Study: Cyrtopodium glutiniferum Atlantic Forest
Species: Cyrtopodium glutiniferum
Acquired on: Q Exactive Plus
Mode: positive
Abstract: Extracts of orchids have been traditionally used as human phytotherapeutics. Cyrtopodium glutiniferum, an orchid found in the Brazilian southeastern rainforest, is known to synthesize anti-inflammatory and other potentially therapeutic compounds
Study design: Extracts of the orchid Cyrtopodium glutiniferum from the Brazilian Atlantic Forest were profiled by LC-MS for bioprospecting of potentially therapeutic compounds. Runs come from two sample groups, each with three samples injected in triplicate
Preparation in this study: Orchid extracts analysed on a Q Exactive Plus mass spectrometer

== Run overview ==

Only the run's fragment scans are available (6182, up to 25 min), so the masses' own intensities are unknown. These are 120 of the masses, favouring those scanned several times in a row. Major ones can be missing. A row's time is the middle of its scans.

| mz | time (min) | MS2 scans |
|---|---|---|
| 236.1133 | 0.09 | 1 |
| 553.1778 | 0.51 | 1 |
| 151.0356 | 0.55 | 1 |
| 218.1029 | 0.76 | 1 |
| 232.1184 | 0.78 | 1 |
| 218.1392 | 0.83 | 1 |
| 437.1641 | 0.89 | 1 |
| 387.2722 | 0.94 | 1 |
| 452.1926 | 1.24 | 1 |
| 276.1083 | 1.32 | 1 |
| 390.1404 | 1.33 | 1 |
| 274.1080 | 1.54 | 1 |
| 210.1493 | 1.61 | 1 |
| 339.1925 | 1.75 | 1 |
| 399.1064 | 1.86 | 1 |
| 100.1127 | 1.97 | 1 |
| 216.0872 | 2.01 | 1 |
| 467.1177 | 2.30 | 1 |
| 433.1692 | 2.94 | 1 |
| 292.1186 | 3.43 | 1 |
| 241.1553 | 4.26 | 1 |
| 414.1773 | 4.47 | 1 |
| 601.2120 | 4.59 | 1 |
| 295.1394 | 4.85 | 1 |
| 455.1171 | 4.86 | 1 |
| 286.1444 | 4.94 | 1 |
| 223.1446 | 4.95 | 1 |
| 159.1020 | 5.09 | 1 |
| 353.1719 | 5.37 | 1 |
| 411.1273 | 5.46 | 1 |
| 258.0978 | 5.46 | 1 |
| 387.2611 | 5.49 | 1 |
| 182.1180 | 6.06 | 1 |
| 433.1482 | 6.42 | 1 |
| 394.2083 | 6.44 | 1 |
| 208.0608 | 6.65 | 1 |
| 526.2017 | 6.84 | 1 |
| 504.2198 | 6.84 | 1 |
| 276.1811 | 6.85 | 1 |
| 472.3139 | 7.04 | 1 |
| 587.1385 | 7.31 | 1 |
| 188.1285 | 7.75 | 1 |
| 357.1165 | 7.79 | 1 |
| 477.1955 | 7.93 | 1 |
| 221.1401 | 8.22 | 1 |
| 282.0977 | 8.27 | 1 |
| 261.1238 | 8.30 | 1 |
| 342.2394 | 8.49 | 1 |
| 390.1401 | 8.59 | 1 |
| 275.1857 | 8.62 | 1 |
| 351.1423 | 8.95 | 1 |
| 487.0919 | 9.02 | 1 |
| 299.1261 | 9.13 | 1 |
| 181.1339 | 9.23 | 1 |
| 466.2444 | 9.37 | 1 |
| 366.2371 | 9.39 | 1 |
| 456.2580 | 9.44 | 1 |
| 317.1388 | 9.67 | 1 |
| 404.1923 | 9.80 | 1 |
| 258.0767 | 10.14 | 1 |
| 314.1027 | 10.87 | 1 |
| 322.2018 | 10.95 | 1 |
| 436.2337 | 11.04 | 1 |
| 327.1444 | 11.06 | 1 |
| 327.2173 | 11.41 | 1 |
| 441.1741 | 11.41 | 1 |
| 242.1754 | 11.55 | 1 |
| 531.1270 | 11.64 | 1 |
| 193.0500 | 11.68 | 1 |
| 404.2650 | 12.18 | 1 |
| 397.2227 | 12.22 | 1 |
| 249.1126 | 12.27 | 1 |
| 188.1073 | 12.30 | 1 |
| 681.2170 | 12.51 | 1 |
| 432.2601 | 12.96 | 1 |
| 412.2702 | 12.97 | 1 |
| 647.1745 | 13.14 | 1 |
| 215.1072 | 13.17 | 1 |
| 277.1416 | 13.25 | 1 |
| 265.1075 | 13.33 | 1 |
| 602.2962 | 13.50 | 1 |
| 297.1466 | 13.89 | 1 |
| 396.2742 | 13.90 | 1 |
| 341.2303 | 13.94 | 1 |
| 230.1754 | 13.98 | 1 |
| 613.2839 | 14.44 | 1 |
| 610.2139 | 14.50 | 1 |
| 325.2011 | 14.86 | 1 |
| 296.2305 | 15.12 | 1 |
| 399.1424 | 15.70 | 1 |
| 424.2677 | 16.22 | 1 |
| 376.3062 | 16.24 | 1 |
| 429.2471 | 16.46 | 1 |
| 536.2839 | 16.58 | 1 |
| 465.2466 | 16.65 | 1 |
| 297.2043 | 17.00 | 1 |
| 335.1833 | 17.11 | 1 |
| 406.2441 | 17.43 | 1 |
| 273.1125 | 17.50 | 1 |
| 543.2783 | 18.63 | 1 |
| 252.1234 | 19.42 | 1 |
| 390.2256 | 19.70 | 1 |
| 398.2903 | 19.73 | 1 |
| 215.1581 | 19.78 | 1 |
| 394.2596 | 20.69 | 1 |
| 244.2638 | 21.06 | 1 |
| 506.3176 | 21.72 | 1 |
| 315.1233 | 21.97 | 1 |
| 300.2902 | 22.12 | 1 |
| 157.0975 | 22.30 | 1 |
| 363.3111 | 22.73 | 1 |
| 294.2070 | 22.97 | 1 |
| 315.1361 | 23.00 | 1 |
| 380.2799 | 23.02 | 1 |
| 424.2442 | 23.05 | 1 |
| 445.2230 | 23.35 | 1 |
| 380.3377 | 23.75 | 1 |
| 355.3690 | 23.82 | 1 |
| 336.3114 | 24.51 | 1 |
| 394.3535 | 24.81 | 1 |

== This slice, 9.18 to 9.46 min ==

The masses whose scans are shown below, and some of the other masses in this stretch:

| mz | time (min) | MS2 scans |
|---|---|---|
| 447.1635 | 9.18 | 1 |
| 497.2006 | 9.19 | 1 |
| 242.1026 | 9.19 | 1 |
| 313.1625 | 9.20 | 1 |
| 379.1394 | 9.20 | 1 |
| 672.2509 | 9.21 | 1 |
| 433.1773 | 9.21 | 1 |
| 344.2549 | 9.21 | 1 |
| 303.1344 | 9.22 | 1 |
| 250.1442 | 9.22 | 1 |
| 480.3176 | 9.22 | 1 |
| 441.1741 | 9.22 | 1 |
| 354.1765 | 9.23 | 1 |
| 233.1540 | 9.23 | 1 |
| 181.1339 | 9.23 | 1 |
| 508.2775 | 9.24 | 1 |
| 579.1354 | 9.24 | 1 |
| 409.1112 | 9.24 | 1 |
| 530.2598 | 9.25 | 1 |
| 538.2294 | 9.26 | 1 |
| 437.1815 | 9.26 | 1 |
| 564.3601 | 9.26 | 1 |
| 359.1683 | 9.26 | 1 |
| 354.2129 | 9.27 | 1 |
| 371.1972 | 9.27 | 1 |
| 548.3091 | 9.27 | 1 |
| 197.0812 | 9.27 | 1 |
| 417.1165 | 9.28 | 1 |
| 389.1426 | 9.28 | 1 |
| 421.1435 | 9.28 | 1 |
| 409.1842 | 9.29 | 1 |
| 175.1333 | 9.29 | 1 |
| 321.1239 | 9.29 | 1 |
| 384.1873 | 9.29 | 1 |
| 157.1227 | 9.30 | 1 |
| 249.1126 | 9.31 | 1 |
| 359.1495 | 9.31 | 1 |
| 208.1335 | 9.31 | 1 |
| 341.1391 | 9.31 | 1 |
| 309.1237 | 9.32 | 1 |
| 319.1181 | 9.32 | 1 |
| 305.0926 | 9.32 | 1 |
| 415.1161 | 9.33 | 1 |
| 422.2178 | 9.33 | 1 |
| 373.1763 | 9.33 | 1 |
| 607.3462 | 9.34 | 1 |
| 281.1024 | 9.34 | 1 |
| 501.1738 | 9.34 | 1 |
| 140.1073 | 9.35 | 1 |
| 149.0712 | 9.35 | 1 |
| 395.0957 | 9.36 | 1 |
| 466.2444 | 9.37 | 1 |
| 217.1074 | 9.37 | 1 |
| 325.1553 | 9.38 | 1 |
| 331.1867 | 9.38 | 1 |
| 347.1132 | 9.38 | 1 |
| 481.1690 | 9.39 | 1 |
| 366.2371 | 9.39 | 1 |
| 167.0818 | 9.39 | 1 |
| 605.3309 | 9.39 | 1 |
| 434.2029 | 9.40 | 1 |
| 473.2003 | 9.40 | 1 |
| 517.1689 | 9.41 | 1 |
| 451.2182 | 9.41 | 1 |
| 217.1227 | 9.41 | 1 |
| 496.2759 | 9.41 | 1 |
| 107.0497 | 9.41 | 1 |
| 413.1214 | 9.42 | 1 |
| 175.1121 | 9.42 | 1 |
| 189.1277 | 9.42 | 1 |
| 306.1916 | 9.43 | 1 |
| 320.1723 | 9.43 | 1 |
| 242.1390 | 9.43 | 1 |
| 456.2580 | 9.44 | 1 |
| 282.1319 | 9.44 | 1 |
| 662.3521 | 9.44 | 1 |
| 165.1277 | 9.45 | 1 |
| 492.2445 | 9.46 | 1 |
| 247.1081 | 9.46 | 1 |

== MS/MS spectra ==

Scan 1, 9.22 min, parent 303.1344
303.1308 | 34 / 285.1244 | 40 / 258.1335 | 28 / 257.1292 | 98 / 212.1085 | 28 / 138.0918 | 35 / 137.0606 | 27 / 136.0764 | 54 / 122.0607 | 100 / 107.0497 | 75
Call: Composition C16H19N2O4+; not identified further. Estimated probability 0.98.
Peaks:
107.0497 C7H7O+
122.0607 C7H8NO+
136.0764 C8H10NO+
137.0606 C8H9O2+
138.0918 C8H12NO+
212.1085 C14H14NO+ loss of C2H5NO3
257.1292 C15H17N2O2+ loss of CH2O2
285.1244 C16H17N2O3+ loss of H2O

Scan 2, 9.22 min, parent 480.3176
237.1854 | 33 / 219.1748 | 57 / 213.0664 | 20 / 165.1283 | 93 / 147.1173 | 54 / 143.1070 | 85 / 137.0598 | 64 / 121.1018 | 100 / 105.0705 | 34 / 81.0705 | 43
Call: Ion C23H46NO9+, likely [M+NH4]+ of C23H42O9; structure open. Estimated probability 0.92.
Peaks:
81.0705 C6H9+
105.0705 C8H9+
121.1018 C9H13+
137.0598 C8H9O2+
143.1070 C8H15O2+
147.1173 C11H15+
165.1283 C11H17O+
219.1748 C15H23O+
237.1854 C15H25O2+

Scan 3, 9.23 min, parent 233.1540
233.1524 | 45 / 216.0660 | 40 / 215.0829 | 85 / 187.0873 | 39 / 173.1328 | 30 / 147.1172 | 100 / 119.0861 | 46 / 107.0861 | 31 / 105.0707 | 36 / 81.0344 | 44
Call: Composition C15H21O2+; not identified further. Estimated probability 1.00.
Peaks:
81.0344 C5H5O+
105.0707 C8H9+
107.0861 C8H11+
119.0861 C9H11+
147.1172 C11H15+ loss of C4H6O2
173.1328 C13H17+ loss of C2H4O2
233.1524 C15H21O2+ precursor

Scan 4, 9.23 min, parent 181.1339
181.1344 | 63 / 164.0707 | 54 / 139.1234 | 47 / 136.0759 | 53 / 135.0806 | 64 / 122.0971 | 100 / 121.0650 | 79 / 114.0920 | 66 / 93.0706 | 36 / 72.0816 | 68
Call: Composition C10H17N2O+; not identified further. Estimated probability 0.99.
Peaks:
72.0816 C4H10N+
93.0706 C7H9+ loss of C3H8N2O
114.0920 C6H12NO+ loss of C4H5N
121.0650 C8H9O+ loss of C2H8N2
122.0971 C8H12N+ loss of C2H5NO
135.0806 C9H11O+ loss of CH6N2
136.0759 C8H10NO+ loss of C2H7N
139.1234 C8H15N2+ loss of C2H2O
181.1344 C10H17N2O+ precursor

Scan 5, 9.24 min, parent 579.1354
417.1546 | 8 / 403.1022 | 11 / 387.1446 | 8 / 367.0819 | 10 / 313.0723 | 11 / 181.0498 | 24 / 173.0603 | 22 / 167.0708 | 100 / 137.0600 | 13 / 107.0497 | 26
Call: Ion C26H27O15+, likely [M+H]+ of C26H26O15; structure open. Estimated probability 0.95. Likely class: Flavonoids.
Peaks:
107.0497 C7H7O+
137.0600 C8H9O2+
167.0708 C9H11O3+
173.0603 C11H9O2+
181.0498 C9H9O4+
313.0723 C17H13O6+

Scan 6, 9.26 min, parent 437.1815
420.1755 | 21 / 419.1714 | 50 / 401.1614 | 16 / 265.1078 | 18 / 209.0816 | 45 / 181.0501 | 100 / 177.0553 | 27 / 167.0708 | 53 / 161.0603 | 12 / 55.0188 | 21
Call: Ion C22H29O9+, likely [M+H]+ of C22H28O9; structure open. Estimated probability 1.00. Likely class: Dibenzylbutane lignans.
Possible structures for C22H28O9 [M+H]+ (probability):
14% COc1cc(CC(CO)C(CO)C(=O)c2cc(OC)c(O)c(OC)c2)cc(OC)c1O (in silico)
6% COc1cc(C2OC(c3cc(OC)c(O)c(OC)c3)C(CO)C2CO)cc(OC)c1O
80% none of these
Peaks:
55.0188 C3H3O+
161.0603 C10H9O2+
167.0708 C9H11O3+
177.0553 C10H9O3+
181.0501 C9H9O4+
209.0816 C11H13O4+
265.1078 C14H17O5+
401.1614 C22H25O7+ loss of 2 H2O
419.1714 C22H27O8+ loss of H2O

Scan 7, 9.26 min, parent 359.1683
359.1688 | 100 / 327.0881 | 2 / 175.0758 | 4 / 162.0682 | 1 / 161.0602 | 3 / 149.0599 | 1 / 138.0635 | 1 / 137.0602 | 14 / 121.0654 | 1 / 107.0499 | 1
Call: Ion C15H28NaO8+, likely [M+Na]+ of C15H28O8; structure open. This ion alone may not settle the call. Estimated probability 0.91.
Peaks:
107.0499 C7H7O+
121.0654 C8H9O+
137.0602 C8H9O2+
149.0599 C9H9O2+
161.0602 C10H9O2+
175.0758 C11H11O2+
359.1688 C15H28NaO8+ precursor

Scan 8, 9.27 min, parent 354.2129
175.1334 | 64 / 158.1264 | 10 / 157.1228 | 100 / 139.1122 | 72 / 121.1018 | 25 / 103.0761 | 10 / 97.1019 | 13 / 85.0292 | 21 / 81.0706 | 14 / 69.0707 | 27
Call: Elutes with scan 7, and the two masses fit one molecule, C15H28O8, as [M+Na]+ there and [M+NH4]+ here. That would make the ion C15H32NO8+.
Peaks:
69.0707 C5H9+
81.0706 C6H9+
85.0292 C4H5O2+
97.1019 C7H13+
103.0761 C5H11O2+
121.1018 C9H13+
139.1122 C9H15O+
157.1228 C9H17O2+
175.1334 C9H19O3+

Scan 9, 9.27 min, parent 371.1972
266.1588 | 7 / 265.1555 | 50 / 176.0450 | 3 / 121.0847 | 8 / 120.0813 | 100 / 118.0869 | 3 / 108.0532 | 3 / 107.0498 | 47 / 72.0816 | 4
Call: Ion C21H27N2O4+, likely [M+H]+ of C21H26N2O4; structure open. Estimated probability 1.00. Likely class: Carboxylic acids and derivatives.
Peaks:
107.0498 C7H7O+
120.0813 C8H10N+
265.1555 C14H21N2O3+

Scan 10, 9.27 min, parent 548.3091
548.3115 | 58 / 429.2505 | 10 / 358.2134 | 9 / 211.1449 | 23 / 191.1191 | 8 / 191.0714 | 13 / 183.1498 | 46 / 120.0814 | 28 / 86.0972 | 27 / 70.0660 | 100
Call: Ion C27H42N5O7+, likely [M+H]+ of C27H41N5O7; structure open. Estimated probability 1.00. Likely class: Polypeptides.
Possible structures for C27H41N5O7 [M+H]+ (probability):
19% CCC(C)C(NC(=O)C1CCCN1)C(=O)NC(Cc1ccccc1)C(=O)NC(C)C(=O)NC(C(=O)O)C(C)O (in silico)
81% none of these
Peaks:
70.0660 C4H8N+
86.0972 C5H12N+
120.0814 C8H10N+
183.1498 C10H19N2O+
191.0714 C11H11O3+
191.1191 C11H15N2O+
211.1449 C11H19N2O2+
358.2134 C20H28N3O3+
548.3115 C27H42N5O7+ precursor

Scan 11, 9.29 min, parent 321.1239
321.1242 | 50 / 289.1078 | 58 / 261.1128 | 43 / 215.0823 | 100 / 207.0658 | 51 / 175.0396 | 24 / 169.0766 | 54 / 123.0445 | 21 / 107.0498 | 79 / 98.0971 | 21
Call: Ion C19H17N2O3+, likely [M+H]+ of C19H16N2O3; structure open. A better scan would help confirm this. Estimated probability 0.73.
Peaks:
107.0498 C7H7O+
123.0445 C7H7O2+
169.0766 C11H9N2+
175.0396 C10H7O3+
215.0823 C12H11N2O2+
321.1242 C19H17N2O3+ precursor

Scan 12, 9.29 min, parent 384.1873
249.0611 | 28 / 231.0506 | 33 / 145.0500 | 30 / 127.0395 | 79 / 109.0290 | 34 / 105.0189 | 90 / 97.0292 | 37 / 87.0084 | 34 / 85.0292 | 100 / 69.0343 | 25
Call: Ion C15H30NO10+, likely [M+NH4]+ of C15H26O10; structure open. Estimated probability 0.98. Likely class: Organooxygen compounds.
Possible structures for C15H26O10 [M+NH4]+ (probability):
19% CCCCOCCOC1OC(COC(=O)CC(=O)O)C(O)C(O)C1O (in silico)
81% none of these
Peaks:
69.0343 C4H5O+
85.0292 C4H5O2+
87.0084 C3H3O3+
97.0292 C5H5O2+
105.0189 C3H5O4+
109.0290 C6H5O2+
127.0395 C6H7O3+
145.0500 C6H9O4+

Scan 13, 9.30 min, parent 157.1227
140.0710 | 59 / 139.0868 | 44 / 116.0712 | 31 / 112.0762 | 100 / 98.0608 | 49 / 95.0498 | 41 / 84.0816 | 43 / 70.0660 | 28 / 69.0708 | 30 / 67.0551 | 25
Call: Small ions: 112.0762 C6H10NO+, 98.0608 C5H8NO+, 84.0816 C5H10N+, 69.0708 C5H9+, 67.0551 C5H7+. Possible markers: 84.0816 (lysine or pipecolate immonium). No formula scored well. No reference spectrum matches.

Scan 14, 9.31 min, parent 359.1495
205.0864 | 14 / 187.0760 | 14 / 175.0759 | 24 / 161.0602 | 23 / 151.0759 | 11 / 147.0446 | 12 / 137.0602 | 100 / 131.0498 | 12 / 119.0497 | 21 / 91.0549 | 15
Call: [M+H-H2O]+ of C20H24O7; best candidate, uncertain: COc1cc(C(O)C(CO)Oc2ccc(C=CCO)cc2OC)ccc1O. Estimated probability 0.59.
Possible structures for C20H24O7 [M+H-H2O]+ (probability):
59% COc1cc(C(O)C(CO)Oc2ccc(C=CCO)cc2OC)ccc1O
41% none of these
Peaks:
91.0549 C7H7+
119.0497 C8H7O+
131.0498 C9H7O+
137.0602 C8H9O2+
147.0446 C9H7O2+
151.0759 C9H11O2+
161.0602 C10H9O2+
175.0759 C11H11O2+
187.0760 C12H11O2+
205.0864 C12H13O3+

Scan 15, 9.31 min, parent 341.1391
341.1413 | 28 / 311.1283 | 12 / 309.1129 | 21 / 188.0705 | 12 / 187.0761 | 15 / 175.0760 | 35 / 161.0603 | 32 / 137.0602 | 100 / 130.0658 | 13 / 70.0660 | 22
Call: Precursor loses CH4O to 309.1129. Ranked ion formulas (unconfirmed): C12H25N2O7S+, score 0.50. The first would be C12H24N2O7S as [M+H]+. If C12H25N2O7S+: assigned product ions: 311.1283 C11H23N2O6S+, 309.1129 C11H21N2O6S+, 187.0761 C12H11O2+, 175.0760 C11H11O2+, 161.0603 C10H9O2+, 137.0602 C8H9O2+, 130.0658 C9H8N+, 70.0660 C4H8N+. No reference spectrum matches.

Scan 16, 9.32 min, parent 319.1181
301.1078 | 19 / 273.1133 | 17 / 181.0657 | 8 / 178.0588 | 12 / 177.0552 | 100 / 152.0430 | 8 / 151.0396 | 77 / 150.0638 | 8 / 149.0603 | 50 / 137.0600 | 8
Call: Ion C17H19O6+, likely [M+H]+ of C17H18O6; structure open. Estimated probability 0.99.
Possible structures for C17H18O6 [M+H]+ (probability):
11% COc1cc(C(=O)C(CO)c2ccc(O)c(OC)c2)ccc1O
11% Erone, COc1cc(C(=O)C(CO)Oc2ccccc2OC)ccc1O
4% COc1ccc(C(=O)C(O)Cc2ccc(O)c(OC)c2)c(O)c1
74% none of these
Peaks:
137.0600 C8H9O2+
149.0603 C9H9O2+
151.0396 C8H7O3+
177.0552 C10H9O3+
181.0657 C13H9O+
273.1133 C16H17O4+ loss of CH2O2
301.1078 C17H17O5+ loss of H2O

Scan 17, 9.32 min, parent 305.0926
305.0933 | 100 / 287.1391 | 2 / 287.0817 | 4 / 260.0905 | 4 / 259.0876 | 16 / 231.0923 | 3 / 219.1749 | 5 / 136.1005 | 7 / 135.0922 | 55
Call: Tentative composition C18H13N2O3+.

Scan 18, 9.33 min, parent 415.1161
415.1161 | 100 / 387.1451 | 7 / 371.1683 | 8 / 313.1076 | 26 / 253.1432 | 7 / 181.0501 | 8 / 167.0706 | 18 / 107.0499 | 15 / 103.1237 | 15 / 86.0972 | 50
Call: Small ions: 107.0499 C7H7O+, 103.1237 C5H15N2+, 86.0972 C5H12N+. Possible markers: 86.0972 (leucine or isoleucine immonium). No formula scored well. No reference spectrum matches.

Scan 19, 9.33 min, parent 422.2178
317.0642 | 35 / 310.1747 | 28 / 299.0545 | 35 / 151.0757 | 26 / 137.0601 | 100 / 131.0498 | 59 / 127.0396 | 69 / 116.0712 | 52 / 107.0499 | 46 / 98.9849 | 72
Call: Tentative composition C22H32NO7+. Estimated probability 0.79.
Peaks:
107.0499 C7H7O+
127.0396 C6H7O3+
131.0498 C9H7O+
137.0601 C8H9O2+
151.0757 C9H11O2+

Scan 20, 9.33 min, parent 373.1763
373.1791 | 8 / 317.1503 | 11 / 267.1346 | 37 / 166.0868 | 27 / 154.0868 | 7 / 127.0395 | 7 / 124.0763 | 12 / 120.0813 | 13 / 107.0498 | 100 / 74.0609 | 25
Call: Ranked ion formulas (unconfirmed): C20H25N2O5+, score 0.77. The first would be C20H24N2O5 as [M+H]+. If C20H25N2O5+: fragment formulas: 317.1503 C17H21N2O4+, 267.1346 C13H19N2O4+, 166.0868 C9H12NO2+, 154.0868 C8H12NO2+, 127.0395 C6H7O3+, 124.0763 C7H10NO+, 120.0813 C8H10N+, 107.0498 C7H7O+, 74.0609 C3H8NO+. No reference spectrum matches.

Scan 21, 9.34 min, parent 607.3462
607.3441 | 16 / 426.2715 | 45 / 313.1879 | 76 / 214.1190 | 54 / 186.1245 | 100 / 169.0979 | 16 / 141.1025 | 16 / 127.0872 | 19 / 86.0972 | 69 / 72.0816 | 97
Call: Ion C29H47N6O8+, likely [M+H]+ of C29H46N6O8; structure open. Estimated probability 0.99. Likely class: Carboxylic acids and derivatives.
Peaks:
72.0816 C4H10N+
86.0972 C5H12N+
127.0872 C6H11N2O+
141.1025 C7H13N2O+
169.0979 C8H13N2O2+
186.1245 C8H16N3O2+
214.1190 C9H16N3O3+
607.3441 C29H47N6O8+ precursor

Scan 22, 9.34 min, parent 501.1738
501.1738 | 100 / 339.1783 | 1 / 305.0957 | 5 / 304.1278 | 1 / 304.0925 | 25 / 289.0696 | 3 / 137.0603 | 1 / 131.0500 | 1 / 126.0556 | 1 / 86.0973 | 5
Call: Small ions: 86.0973 C5H12N+. Possible markers: 86.0973 (leucine or isoleucine immonium). No formula scored well. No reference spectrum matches.

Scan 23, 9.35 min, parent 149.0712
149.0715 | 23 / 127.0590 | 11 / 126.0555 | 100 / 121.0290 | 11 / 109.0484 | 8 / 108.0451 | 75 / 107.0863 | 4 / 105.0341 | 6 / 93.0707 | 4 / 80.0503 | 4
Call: Tentative composition C8H9N2O+.

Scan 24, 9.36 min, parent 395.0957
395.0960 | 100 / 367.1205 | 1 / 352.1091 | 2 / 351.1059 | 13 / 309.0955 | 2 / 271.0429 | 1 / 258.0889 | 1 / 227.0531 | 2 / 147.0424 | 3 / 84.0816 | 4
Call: Precursor loses CO2 to 351.1059, C3H2O3 to 309.0955. Small ions: 84.0816 C5H10N+. Possible markers: 84.0816 (lysine or pipecolate immonium). No formula scored well. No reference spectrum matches.

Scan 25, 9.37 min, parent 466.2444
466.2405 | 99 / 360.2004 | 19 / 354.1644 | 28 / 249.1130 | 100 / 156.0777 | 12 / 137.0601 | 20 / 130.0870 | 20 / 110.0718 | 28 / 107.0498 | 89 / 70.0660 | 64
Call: Small ions: 156.0777 C6H10N3O2+, 130.0870 C6H12NO2+, 110.0718 C5H8N3+, 107.0498 C7H7O+, 70.0660 C4H8N+. Possible markers: 110.0718 (histidine immonium), 70.0660 (proline immonium). No formula scored well. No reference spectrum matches.

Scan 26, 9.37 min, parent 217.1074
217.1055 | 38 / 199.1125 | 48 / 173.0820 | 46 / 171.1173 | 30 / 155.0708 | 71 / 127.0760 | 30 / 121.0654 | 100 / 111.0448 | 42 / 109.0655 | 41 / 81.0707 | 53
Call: Tentative composition C10H17O5+. Estimated probability 0.65.
Peaks:
81.0707 C6H9+
109.0655 C7H9O+
111.0448 C6H7O2+
121.0654 C8H9O+
127.0760 C7H11O2+ loss of C3H6O3
155.0708 C8H11O3+ loss of C2H6O2
173.0820 C8H13O4+ loss of C2H4O

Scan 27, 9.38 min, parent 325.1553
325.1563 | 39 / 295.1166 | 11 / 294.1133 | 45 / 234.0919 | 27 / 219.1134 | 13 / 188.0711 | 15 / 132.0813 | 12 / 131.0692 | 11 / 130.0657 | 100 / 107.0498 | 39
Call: Ion C19H21N2O3+, likely [M+H]+ of C19H20N2O3; structure open. Estimated probability 0.82.
Peaks:
107.0498 C7H7O+
130.0657 C9H8N+
132.0813 C9H10N+
188.0711 C11H10NO2+
219.1134 C12H15N2O2+
234.0919 C16H12NO+ loss of C3H9NO2
294.1133 C18H16NO3+ loss of CH5N
325.1563 C19H21N2O3+ precursor

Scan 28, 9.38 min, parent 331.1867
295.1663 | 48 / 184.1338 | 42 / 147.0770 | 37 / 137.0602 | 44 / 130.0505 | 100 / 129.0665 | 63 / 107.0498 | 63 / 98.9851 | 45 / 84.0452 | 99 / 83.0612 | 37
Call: Ion C15H27N2O6+, likely [M+H]+ of C15H26N2O6; structure open. Estimated probability 0.99. Likely class: Carboxylic acids and derivatives.
Possible structures for C15H26N2O6 [M+H]+ (probability):
12% NC(=O)CCC(NC(=O)CCCCCCCCC(=O)O)C(=O)O (in silico)
88% none of these
Peaks:
83.0612 C4H7N2+
84.0452 C4H6NO+
107.0498 C7H7O+
129.0665 C5H9N2O2+
130.0505 C5H8NO3+
137.0602 C8H9O2+
147.0770 C5H11N2O3+
184.1338 C10H18NO2+
295.1663 C15H23N2O4+ loss of 2 H2O

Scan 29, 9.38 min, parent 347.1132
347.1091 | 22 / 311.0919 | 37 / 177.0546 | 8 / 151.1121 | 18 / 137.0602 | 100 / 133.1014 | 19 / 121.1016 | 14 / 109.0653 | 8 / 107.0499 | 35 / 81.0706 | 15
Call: Ion C18H19O7+, likely [M+H]+ of C18H18O7; structure open. Estimated probability 0.78.
Peaks:
81.0706 C6H9+
107.0499 C7H7O+
109.0653 C7H9O+
121.1016 C9H13+
133.1014 C10H13+
137.0602 C8H9O2+
151.1121 C10H15O+
177.0546 C10H9O3+

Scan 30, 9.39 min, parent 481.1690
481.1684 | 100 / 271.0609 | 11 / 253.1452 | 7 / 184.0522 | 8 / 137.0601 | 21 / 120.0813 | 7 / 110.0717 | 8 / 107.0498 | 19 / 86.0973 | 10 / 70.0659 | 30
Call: Small ions: 120.0813 C8H10N+, 110.0717 C5H8N3+, 107.0498 C7H7O+, 86.0973 C5H12N+, 70.0659 C4H8N+. Possible markers: 120.0813 (phenylalanine immonium), 110.0717 (histidine immonium), 86.0973 (leucine or isoleucine immonium). No formula scored well. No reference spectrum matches.

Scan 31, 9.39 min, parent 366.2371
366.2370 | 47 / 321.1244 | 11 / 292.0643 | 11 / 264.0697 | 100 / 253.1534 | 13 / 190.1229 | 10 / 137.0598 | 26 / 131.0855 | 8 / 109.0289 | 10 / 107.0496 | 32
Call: Composition C17H33N3NaO4+; not identified further. This ion alone may not settle the call.

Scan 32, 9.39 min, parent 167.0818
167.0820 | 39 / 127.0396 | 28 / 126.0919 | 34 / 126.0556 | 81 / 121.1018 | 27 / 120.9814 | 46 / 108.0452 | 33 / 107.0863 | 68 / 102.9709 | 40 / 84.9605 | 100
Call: Composition C8H11N2O2+; not identified further. Estimated probability 0.91.
Peaks:
108.0452 C6H6NO+ loss of C2H5NO
126.0556 C6H8NO2+ loss of C2H3N
167.0820 C8H11N2O2+ precursor

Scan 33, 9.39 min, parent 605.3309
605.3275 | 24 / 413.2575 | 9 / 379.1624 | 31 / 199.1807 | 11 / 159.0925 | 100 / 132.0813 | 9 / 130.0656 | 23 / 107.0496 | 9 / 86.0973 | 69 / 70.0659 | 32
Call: Ion C29H45N6O8+, likely [M+H]+ of C29H44N6O8; structure open. Estimated probability 0.95. Likely class: Polypeptides.
Peaks:
70.0659 C4H8N+
86.0973 C5H12N+
107.0496 C7H7O+
130.0656 C9H8N+
132.0813 C9H10N+
159.0925 C10H11N2+
199.1807 C11H23N2O+
379.1624 C17H23N4O6+
413.2575 C23H33N4O3+
605.3275 C29H45N6O8+ precursor

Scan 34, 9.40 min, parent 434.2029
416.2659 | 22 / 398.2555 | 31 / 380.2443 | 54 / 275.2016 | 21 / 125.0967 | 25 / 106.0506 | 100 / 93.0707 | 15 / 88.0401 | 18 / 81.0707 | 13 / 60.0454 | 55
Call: Tentative composition C19H32NO10+. Estimated probability 0.85.
Peaks:
60.0454 C2H6NO+
81.0707 C6H9+
88.0401 C3H6NO2+
93.0707 C7H9+
106.0506 C3H8NO3+
125.0967 C8H13O+
275.2016 C18H27O2+

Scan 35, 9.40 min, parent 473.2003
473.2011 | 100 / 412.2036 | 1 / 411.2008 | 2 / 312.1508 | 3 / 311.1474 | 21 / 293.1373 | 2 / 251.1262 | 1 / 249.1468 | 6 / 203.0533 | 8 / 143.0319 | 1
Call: Ion C20H34NaO11+, likely [M+Na]+ of C20H34O11; structure open. Estimated probability 0.99.
Peaks:
203.0533 C6H12NaO6+
249.1468 C13H22NaO3+
251.1262 C12H20NaO4+
293.1373 C14H22NaO5+
311.1474 C14H24NaO6+
411.2008 C19H32NaO8+ loss of CH2O3
473.2011 C20H34NaO11+ precursor

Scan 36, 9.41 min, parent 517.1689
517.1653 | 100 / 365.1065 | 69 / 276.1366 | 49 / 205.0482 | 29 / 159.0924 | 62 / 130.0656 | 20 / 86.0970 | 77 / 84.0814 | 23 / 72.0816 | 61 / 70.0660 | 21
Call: Small ions: 159.0924 C10H11N2+, 130.0656 C9H8N+, 86.0970 C5H12N+, 84.0814 C5H10N+, 72.0816 C4H10N+, 70.0660 C4H8N+. Possible markers: 159.0924 (tryptophan immonium), 130.0656 (indole methylene), 86.0970 (leucine or isoleucine immonium). No formula scored well. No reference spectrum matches.

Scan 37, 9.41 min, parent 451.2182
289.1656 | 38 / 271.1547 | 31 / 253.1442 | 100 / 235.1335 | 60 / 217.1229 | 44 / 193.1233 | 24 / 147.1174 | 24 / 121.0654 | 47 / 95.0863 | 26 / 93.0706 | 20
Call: Elutes with scan 35, and the two masses fit one molecule, C20H34O11, as [M+Na]+ there and [M+H]+ here. The ion is then C20H35O11+.
Possible structures for C20H34O11 [M+H]+ (probability):
24% CC(CC=CCC(C)C(CC(=O)O)OC1OC(CO)C(O)C(O)C1O)C(O)CC(=O)O
76% none of these
Peaks:
93.0706 C7H9+
95.0863 C7H11+
121.0654 C8H9O+
147.1174 C11H15+
193.1233 C12H17O2+
217.1229 C14H17O2+
235.1335 C14H19O3+
253.1442 C14H21O4+
271.1547 C14H23O5+
289.1656 C14H25O6+

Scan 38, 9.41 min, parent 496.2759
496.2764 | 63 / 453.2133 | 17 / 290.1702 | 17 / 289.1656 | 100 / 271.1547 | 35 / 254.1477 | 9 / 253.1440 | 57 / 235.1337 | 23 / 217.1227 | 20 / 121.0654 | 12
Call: Ion C22H42NO11+, likely [M+NH4]+ of C22H38O11; structure open. Estimated probability 0.77.
Peaks:
121.0654 C8H9O+
217.1227 C14H17O2+
235.1337 C14H19O3+
253.1440 C14H21O4+
271.1547 C14H23O5+
289.1656 C14H25O6+
496.2764 C22H42NO11+ precursor

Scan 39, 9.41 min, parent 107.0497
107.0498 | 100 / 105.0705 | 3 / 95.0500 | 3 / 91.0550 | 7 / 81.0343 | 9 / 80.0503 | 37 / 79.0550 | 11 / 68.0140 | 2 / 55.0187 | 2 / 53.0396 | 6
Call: Composition C7H7O+; not identified further. Possibly formed in the source.

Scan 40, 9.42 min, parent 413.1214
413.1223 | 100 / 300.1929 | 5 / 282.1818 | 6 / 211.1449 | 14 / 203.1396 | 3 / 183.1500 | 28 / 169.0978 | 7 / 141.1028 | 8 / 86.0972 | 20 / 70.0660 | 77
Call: Small ions: 169.0978 C8H13N2O2+, 141.1028 C7H13N2O+, 86.0972 C5H12N+, 70.0660 C4H8N+. Possible markers: 86.0972 (leucine or isoleucine immonium), 70.0660 (proline immonium). No formula scored well. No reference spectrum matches.

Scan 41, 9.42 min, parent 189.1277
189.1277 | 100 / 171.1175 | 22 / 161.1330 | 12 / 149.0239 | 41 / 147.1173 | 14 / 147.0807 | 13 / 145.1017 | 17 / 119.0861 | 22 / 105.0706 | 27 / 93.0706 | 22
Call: Composition C13H17O+; not identified further. Estimated probability 1.00.
Peaks:
93.0706 C7H9+ loss of C6H8O
105.0706 C8H9+ loss of C5H8O
119.0861 C9H11+ loss of C4H6O
145.1017 C11H13+ loss of C2H4O
147.0807 C10H11O+ loss of C3H6
147.1173 C11H15+ loss of C2H2O
161.1330 C12H17+ loss of CO
171.1175 C13H15+ loss of H2O
189.1277 C13H17O+ precursor

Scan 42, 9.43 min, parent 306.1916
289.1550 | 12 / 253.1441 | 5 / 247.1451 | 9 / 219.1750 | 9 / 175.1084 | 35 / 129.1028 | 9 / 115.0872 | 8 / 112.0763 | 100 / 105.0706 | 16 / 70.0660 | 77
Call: Tentative composition C14H28NO6+. This ion alone may not settle the call. Estimated probability 0.84.
Peaks:
105.0706 C8H9+
253.1441 C14H21O4+ loss of 2 H2O + NH3

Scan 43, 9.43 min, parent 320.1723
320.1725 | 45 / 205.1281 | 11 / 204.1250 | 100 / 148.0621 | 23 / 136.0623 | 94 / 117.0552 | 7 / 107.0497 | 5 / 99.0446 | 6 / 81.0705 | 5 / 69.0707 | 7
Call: Ion C15H22N5O3+, likely [M+H]+ of C15H21N5O3; structure open. Estimated probability 0.97.
Peaks:
69.0707 C5H9+
81.0705 C6H9+
99.0446 C5H7O2+
107.0497 C7H7O+
117.0552 C5H9O3+
136.0623 C5H6N5+
148.0621 C6H6N5+
204.1250 C10H14N5+
320.1725 C15H22N5O3+ precursor

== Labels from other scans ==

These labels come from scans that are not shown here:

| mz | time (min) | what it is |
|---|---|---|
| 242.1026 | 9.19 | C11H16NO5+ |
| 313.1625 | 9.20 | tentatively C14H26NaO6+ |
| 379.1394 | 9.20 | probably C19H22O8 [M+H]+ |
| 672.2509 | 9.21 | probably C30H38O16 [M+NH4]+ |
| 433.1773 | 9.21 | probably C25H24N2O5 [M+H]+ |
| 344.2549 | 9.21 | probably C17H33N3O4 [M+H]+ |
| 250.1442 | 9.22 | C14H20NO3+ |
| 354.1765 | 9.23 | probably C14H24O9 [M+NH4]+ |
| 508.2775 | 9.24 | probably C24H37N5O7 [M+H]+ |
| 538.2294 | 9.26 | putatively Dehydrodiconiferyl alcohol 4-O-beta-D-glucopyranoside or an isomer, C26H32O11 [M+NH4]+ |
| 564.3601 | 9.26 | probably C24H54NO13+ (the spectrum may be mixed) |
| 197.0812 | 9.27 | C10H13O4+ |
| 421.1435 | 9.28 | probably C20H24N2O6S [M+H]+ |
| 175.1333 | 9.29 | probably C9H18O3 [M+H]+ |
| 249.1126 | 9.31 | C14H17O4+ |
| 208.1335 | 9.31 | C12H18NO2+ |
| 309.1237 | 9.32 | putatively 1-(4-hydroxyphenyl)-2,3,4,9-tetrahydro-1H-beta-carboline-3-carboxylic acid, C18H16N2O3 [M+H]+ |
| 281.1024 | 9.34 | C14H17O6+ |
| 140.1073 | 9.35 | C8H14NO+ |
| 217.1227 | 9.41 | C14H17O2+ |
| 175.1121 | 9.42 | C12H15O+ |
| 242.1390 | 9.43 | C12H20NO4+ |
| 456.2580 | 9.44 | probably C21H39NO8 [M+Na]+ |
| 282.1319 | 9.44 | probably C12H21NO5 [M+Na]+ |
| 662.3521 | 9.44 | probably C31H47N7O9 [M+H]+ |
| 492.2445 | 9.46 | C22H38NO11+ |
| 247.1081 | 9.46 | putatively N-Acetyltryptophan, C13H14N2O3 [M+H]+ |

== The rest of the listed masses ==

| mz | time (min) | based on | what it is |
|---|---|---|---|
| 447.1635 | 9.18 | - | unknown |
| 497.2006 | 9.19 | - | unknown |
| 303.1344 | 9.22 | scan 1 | C16H19N2O4+ |
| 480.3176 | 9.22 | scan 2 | probably C23H42O9 [M+NH4]+ |
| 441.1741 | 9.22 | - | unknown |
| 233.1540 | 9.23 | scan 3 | C15H21O2+ |
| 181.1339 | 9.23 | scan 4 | C10H17N2O+ |
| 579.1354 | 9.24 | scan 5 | probably C26H26O15 [M+H]+ |
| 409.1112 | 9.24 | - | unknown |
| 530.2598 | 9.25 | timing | probably [M+Na]+ of the molecule that gives 508.2775 (C24H37N5O7) |
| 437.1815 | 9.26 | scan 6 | probably C22H28O9 [M+H]+ |
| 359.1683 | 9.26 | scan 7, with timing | probably [M+Na]+ of the molecule that gives 354.2129 (C15H28O8) |
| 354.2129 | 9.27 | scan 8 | probably C15H28O8 [M+NH4]+ |
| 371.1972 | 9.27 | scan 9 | probably C21H26N2O4 [M+H]+ |
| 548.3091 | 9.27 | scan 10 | probably C27H41N5O7 [M+H]+ |
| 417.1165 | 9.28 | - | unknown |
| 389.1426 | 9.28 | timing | probably [M+Na]+ of the molecule that gives 384.1873 (C15H26O10) |
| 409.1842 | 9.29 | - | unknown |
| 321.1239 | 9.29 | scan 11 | probably C19H16N2O3 [M+H]+ |
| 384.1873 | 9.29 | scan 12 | probably C15H26O10 [M+NH4]+ |
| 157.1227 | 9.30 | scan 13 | unknown |
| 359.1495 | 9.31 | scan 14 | tentatively COc1cc(C(O)C(CO)Oc2ccc(C=CCO)cc2OC)ccc1O, C20H24O7 [M+H-H2O]+ |
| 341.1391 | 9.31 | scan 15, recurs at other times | unknown (perhaps background, or a peak's tail) |
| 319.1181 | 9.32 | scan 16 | probably C17H18O6 [M+H]+ |
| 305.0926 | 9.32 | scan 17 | tentatively C18H13N2O3+ |
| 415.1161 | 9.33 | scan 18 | unknown |
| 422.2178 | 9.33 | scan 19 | tentatively C22H32NO7+ |
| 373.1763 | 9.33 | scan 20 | unknown |
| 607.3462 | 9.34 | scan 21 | probably C29H46N6O8 [M+H]+ |
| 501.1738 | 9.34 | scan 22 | unknown |
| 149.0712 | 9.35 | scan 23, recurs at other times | tentatively C8H9N2O+ (perhaps background, or a peak's tail) |
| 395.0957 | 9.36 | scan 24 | unknown |
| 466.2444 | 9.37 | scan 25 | unknown |
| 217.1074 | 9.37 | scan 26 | tentatively C10H17O5+ |
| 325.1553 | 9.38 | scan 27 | probably C19H20N2O3 [M+H]+ |
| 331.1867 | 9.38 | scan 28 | probably C15H26N2O6 [M+H]+ |
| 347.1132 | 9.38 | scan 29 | probably C18H18O7 [M+H]+ |
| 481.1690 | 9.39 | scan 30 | unknown |
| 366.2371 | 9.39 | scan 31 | probably C17H33N3NaO4+ |
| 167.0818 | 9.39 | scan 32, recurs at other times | C8H11N2O2+ (perhaps background, or a peak's tail) |
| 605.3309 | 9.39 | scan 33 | probably C29H44N6O8 [M+H]+ |
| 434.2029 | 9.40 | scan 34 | tentatively C19H32NO10+ |
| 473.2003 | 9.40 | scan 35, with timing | probably [M+Na]+ of the molecule that gives 451.2182 (C20H34O11) |
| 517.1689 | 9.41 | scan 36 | unknown |
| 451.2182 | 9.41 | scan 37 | probably C20H34O11 [M+H]+ |
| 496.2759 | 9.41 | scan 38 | probably C22H38O11 [M+NH4]+ |
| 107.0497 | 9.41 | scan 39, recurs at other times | probably C7H7O+ (perhaps background, or a peak's tail) |
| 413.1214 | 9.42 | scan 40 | unknown |
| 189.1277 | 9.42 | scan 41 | C13H17O+ |
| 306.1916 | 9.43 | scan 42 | tentatively C14H28NO6+ |
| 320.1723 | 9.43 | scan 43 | probably C15H21N5O3 [M+H]+ |
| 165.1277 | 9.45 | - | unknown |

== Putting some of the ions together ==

- At 9.24 min, 2 masses probably come from one molecule, C24H37N5O7: 508.2775 [M+H]+ and 530.2598 [M+Na]+.
- At 9.27 min, 2 masses probably come from one molecule, C15H28O8: 354.2129 [M+NH4]+ and 359.1683 [M+Na]+.
- At 9.29 min, 2 masses probably come from one molecule, C15H26O10: 384.1873 [M+NH4]+ and 389.1426 [M+Na]+.
- At 9.41 min, 2 masses probably come from one molecule, C20H34O11: 451.2182 [M+H]+ and 473.2003 [M+Na]+.